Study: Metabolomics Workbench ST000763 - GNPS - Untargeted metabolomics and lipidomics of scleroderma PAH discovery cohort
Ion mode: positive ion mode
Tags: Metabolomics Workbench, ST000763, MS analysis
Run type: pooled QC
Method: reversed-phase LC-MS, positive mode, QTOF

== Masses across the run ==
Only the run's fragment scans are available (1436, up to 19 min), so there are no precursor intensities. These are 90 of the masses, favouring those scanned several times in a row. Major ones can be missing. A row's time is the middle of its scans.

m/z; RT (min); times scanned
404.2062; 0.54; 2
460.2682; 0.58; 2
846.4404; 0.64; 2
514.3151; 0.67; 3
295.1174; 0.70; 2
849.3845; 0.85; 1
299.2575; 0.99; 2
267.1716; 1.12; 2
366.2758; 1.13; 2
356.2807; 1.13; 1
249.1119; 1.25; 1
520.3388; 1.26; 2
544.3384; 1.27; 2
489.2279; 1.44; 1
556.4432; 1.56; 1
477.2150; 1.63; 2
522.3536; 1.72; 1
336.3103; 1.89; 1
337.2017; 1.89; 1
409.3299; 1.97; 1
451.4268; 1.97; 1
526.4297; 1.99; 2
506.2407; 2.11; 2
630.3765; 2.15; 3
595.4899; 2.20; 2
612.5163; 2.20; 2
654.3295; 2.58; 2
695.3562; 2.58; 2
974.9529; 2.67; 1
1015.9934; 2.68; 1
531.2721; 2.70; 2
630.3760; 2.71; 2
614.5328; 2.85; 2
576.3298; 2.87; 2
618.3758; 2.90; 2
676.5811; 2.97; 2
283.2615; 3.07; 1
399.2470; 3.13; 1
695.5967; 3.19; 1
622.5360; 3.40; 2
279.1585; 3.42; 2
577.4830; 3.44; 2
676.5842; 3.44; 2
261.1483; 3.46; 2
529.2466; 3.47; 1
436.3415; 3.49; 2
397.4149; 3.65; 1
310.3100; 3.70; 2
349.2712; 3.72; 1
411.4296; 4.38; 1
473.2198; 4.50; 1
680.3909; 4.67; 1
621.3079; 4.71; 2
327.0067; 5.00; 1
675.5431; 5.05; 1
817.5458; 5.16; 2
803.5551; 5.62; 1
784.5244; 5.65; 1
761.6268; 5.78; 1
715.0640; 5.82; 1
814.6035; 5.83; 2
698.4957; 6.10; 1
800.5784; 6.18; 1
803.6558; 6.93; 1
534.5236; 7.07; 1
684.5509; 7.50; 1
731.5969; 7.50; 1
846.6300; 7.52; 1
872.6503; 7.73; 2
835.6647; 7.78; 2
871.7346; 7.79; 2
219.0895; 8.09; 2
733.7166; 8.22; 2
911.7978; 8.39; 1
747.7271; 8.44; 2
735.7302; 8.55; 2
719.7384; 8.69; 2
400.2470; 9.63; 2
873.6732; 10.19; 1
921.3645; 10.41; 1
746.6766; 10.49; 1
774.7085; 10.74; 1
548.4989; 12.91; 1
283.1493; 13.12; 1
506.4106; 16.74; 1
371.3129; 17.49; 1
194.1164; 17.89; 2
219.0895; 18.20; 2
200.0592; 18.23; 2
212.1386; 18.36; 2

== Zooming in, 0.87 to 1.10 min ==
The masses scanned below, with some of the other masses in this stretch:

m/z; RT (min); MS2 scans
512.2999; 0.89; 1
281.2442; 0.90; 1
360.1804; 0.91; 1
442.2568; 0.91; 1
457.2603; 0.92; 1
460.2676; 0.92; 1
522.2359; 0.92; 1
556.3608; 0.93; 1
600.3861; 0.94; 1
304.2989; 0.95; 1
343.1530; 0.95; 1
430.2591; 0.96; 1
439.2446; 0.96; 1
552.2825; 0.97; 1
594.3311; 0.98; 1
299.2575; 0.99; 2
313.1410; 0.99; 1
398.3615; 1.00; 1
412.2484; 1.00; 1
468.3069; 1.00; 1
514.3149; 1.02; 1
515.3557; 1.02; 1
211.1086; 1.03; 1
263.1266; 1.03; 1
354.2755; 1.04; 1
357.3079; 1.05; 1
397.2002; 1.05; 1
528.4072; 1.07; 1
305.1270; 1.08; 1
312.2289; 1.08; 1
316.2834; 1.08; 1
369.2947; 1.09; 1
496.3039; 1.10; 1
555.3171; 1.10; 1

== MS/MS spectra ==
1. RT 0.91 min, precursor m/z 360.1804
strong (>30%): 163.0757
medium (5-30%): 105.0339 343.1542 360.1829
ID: Tentatively Di(propylene glycol) dibenzoate, CC(COCC(C)OC(=O)c1ccccc1)OC(=O)c1ccccc1 or a related isomer (C20H22O5, [M+NH4]+). Confidence 0.58.
Ranked candidates for C20H22O5 [M+NH4]+:
Di(propylene glycol) dibenzoate, CC(COCC(C)OC(=O)c1ccccc1)OC(=O)c1ccccc1: 40%
3-(3-benzoyloxypropoxy)propyl benzoate, O=C(OCCCOCCCOC(=O)c1ccccc1)c1ccccc1: 8%
2-(2-benzoyloxypropoxy)propyl benzoate, CC(COC(=O)c1ccccc1)OCC(C)OC(=O)c1ccccc1: 4%
2-(1-benzoyloxypropan-2-yloxy)propyl benzoate, CC(COC(=O)c1ccccc1)OC(C)COC(=O)c1ccccc1: 3%
other: 45%
Fragment ions:
105.0339 C7H5O+
163.0757 C10H11O2+ (C10H15NO3 lost)
343.1542 C20H23O5+ (NH3 lost)
360.1829 C20H26NO5+ (precursor)

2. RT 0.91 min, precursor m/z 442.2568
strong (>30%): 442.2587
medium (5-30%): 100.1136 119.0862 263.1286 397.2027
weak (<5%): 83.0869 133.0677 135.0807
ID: Neutral losses: C2H7N to 397.2027. Small ions: 119.0862 C9H11+.

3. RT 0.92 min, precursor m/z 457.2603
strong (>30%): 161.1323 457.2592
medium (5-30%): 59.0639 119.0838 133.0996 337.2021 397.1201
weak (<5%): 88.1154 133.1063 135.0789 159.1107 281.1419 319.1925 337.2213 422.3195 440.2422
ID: Ion formula probably C25H34FN4O3+. This scan alone may not settle the call. Confidence 0.66.
Fragment ions:
161.1323 C12H17+
281.1419 C13H18FN4O2+ (C12H16O lost)
457.2592 C25H34FN4O3+ (precursor)

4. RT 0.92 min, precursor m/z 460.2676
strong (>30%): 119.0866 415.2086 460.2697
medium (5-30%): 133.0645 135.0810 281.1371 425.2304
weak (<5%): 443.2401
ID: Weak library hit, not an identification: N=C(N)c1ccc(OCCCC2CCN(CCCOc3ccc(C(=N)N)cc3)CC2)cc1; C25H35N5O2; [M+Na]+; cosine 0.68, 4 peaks. Small ions: 135.0810 C9H11O+, 119.0866 C9H11+.

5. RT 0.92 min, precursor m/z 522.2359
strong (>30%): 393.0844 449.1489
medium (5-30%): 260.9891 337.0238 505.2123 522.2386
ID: Formula candidates: C23H40NO10S+, score 0.54. Top candidate: [M+NH4]+ of C23H36O10S. If C23H40NO10S+: peaks explained: 505.2123 C23H37O10S+, 449.1489 C19H29O10S+, 393.0844 C15H21O10S+, 337.0238 C11H13O10S+, 260.9891 C8H5O10+. Neutral losses: NH3 to 505.2123.

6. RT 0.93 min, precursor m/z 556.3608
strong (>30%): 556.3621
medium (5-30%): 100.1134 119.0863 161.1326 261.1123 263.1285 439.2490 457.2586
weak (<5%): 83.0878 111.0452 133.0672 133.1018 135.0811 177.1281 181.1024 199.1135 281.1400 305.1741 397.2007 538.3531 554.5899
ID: Neutral losses: H2O to 538.3531. Small ions: 161.1326 C12H17+, 135.0811 C9H11O+, 133.1018 C10H13+, 119.0863 C9H11+, 111.0452 C6H7O2+.

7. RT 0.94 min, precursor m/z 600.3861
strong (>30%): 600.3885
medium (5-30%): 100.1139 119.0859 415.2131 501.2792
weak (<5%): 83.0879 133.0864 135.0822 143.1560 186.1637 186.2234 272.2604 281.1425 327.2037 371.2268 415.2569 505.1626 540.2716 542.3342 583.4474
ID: Small ions: 133.0864 C6H13O3+, 119.0859 C9H11+.

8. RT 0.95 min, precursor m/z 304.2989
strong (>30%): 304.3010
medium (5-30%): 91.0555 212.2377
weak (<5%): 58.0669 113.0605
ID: The ion is C21H38N+. This scan alone may not settle the call. Confidence 0.98.
Fragment ions:
212.2377 C14H30N+ (C7H8 lost)
304.3010 C21H38N+ (precursor)

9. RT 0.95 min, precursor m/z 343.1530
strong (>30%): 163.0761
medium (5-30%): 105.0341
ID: Elutes with scan 1, and together they fit one molecule, C20H22O5, as [M+NH4]+ there and [M+H]+ here. [M+H]+ of C20H22O5; best candidate, uncertain: Di(propylene glycol) dibenzoate, CC(COCC(C)OC(=O)c1ccccc1)OC(=O)c1ccccc1. Confidence 0.68. Class: Benzene and substituted derivatives.
Ranked candidates for C20H22O5 [M+H]+:
Di(propylene glycol) dibenzoate, CC(COCC(C)OC(=O)c1ccccc1)OC(=O)c1ccccc1: 68%
2-(2-benzoyloxypropoxy)propyl benzoate, CC(COC(=O)c1ccccc1)OCC(C)OC(=O)c1ccccc1: 9%
3-(3-benzoyloxypropoxy)propyl benzoate, O=C(OCCCOCCCOC(=O)c1ccccc1)c1ccccc1: 8%
2-(1-benzoyloxypropan-2-yloxy)propyl benzoate, CC(COC(=O)c1ccccc1)OC(C)COC(=O)c1ccccc1: 8%
other: 7%
Fragment ions:
105.0341 C7H5O+
163.0761 C10H11O2+ (C10H12O3 lost)

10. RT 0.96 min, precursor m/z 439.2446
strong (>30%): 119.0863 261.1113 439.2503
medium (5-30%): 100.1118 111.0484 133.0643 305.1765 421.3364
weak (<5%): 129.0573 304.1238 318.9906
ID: Small ions: 119.0863 C9H11+, 100.1118 C6H14N+.

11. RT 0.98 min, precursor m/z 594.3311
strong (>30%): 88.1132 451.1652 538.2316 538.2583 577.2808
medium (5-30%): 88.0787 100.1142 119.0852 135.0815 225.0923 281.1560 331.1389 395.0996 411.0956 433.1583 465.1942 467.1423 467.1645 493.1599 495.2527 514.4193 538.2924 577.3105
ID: Small ions: 135.0815 C9H11O+, 119.0852 C9H11+, 88.1132 C5H14N+.

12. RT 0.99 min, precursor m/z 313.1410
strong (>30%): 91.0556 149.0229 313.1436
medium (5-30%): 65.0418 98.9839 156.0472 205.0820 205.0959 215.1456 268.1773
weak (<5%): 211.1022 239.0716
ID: The ion is C19H21O4+. This scan alone may not settle the call.

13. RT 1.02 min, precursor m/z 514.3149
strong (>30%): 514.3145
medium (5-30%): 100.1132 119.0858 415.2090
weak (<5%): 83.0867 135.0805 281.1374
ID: Small ions: 119.0858 C9H11+, 100.1132 C6H14N+, 83.0867 C6H11+.

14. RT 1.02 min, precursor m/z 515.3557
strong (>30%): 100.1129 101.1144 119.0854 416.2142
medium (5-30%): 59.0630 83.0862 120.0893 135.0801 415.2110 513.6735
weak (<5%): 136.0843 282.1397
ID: Small ions: 119.0854 C9H11+, 100.1129 C6H14N+, 83.0862 C6H11+.

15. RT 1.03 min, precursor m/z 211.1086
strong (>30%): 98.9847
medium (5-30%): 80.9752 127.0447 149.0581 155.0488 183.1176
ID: Ion C8H20O4P+, likely [M+H]+ of C8H19O4P; structure open. Confidence 0.91. Class: Organic phosphoric acids and derivatives. This scan alone may not settle the call.
Ranked candidates for C8H19O4P [M+H]+:
Di-n-butyl phosphate, CCCCOP(=O)(O)OCCCC: 12%
other: 88%
Fragment ions:
98.9847 H4O4P+ (C8H16 lost)

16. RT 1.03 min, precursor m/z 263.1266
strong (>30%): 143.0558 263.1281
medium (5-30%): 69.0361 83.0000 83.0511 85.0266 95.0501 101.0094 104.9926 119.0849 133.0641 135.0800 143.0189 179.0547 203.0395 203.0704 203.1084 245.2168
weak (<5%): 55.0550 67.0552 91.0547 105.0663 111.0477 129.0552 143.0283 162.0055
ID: The ion is C15H19O4+. This scan alone may not settle the call.

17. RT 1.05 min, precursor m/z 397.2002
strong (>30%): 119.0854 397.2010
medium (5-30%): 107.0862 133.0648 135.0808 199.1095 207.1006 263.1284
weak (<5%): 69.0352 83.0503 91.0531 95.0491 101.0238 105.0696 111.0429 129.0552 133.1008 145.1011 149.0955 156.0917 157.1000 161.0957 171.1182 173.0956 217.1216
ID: Ion formula probably C24H29O5+. Confidence 0.58.
Ranked candidates for C24H30O6 [M+H-H2O]+:
Dimethyldibenzylidene sorbitol, Cc1ccc(C2OC3COC(c4ccc(C)c(C)c4)OC3C(C(O)CO)O2)cc1C: 10%
Cc1cc(C)cc(C2OC3COC(c4cc(C)cc(C)c4)OC3C(C(O)CO)O2)c1: 3%
other: 87%
Fragment ions:
95.0491 C6H7O+
101.0238 C4H5O3+
105.0696 C8H9+
107.0862 C8H11+
119.0854 C9H11+
129.0552 C6H9O3+
133.0648 C9H9O+
133.1008 C10H13+
135.0808 C9H11O+
145.1011 C11H13+
149.0955 C10H13O+
161.0957 C11H13O+
173.0956 C12H13O+
207.1006 C12H15O3+ (C12H14O2 lost)
217.1216 C14H17O2+ (C10H12O3 lost)
263.1284 C15H19O4+ (C9H10O lost)
397.2010 C24H29O5+ (precursor)

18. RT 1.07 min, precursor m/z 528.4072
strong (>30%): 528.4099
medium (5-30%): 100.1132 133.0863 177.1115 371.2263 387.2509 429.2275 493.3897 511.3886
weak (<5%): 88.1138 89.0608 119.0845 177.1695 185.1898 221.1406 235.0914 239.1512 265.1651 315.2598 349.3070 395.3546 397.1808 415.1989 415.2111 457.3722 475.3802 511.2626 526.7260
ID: Ion formula probably C26H58NO9+.

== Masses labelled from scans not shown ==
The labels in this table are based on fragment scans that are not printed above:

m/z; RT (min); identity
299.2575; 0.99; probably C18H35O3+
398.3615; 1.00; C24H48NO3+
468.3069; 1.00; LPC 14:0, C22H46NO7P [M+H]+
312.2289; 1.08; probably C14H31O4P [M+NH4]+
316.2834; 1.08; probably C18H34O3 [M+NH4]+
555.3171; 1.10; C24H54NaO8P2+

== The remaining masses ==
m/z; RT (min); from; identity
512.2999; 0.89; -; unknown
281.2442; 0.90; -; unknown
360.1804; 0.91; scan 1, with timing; probably [M+NH4]+ of the molecule that gives 343.1530 (tentatively Di(propylene glycol) dibenzoate), usually a lab contaminant
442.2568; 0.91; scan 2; unknown
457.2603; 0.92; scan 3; tentatively C25H34FN4O3+
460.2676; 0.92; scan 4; unknown
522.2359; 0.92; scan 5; unknown
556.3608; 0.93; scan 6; unknown
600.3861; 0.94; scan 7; unknown
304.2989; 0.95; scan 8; probably C21H38N+
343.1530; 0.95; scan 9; tentatively Di(propylene glycol) dibenzoate, C20H22O5 [M+H]+, usually a lab contaminant
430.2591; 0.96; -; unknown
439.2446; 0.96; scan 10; unknown
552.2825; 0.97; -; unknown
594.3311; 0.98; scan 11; unknown
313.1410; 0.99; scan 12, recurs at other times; probably C19H21O4+ (perhaps background, or a peak's tail)
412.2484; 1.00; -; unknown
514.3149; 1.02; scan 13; unknown
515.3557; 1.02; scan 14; unknown
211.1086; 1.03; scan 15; probably C8H19O4P [M+H]+
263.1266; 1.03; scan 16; probably C15H19O4+
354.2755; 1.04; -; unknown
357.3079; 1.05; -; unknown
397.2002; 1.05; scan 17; tentatively C24H29O5+
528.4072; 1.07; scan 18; tentatively C26H58NO9+
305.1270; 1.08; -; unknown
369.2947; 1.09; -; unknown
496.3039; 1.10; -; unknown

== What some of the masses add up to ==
- At 0.95 min, 2 masses probably come from one molecule, tentatively Di(propylene glycol) dibenzoate (C20H22O5), usually a lab contaminant: 343.1530 [M+H]+ and 360.1804 [M+NH4]+.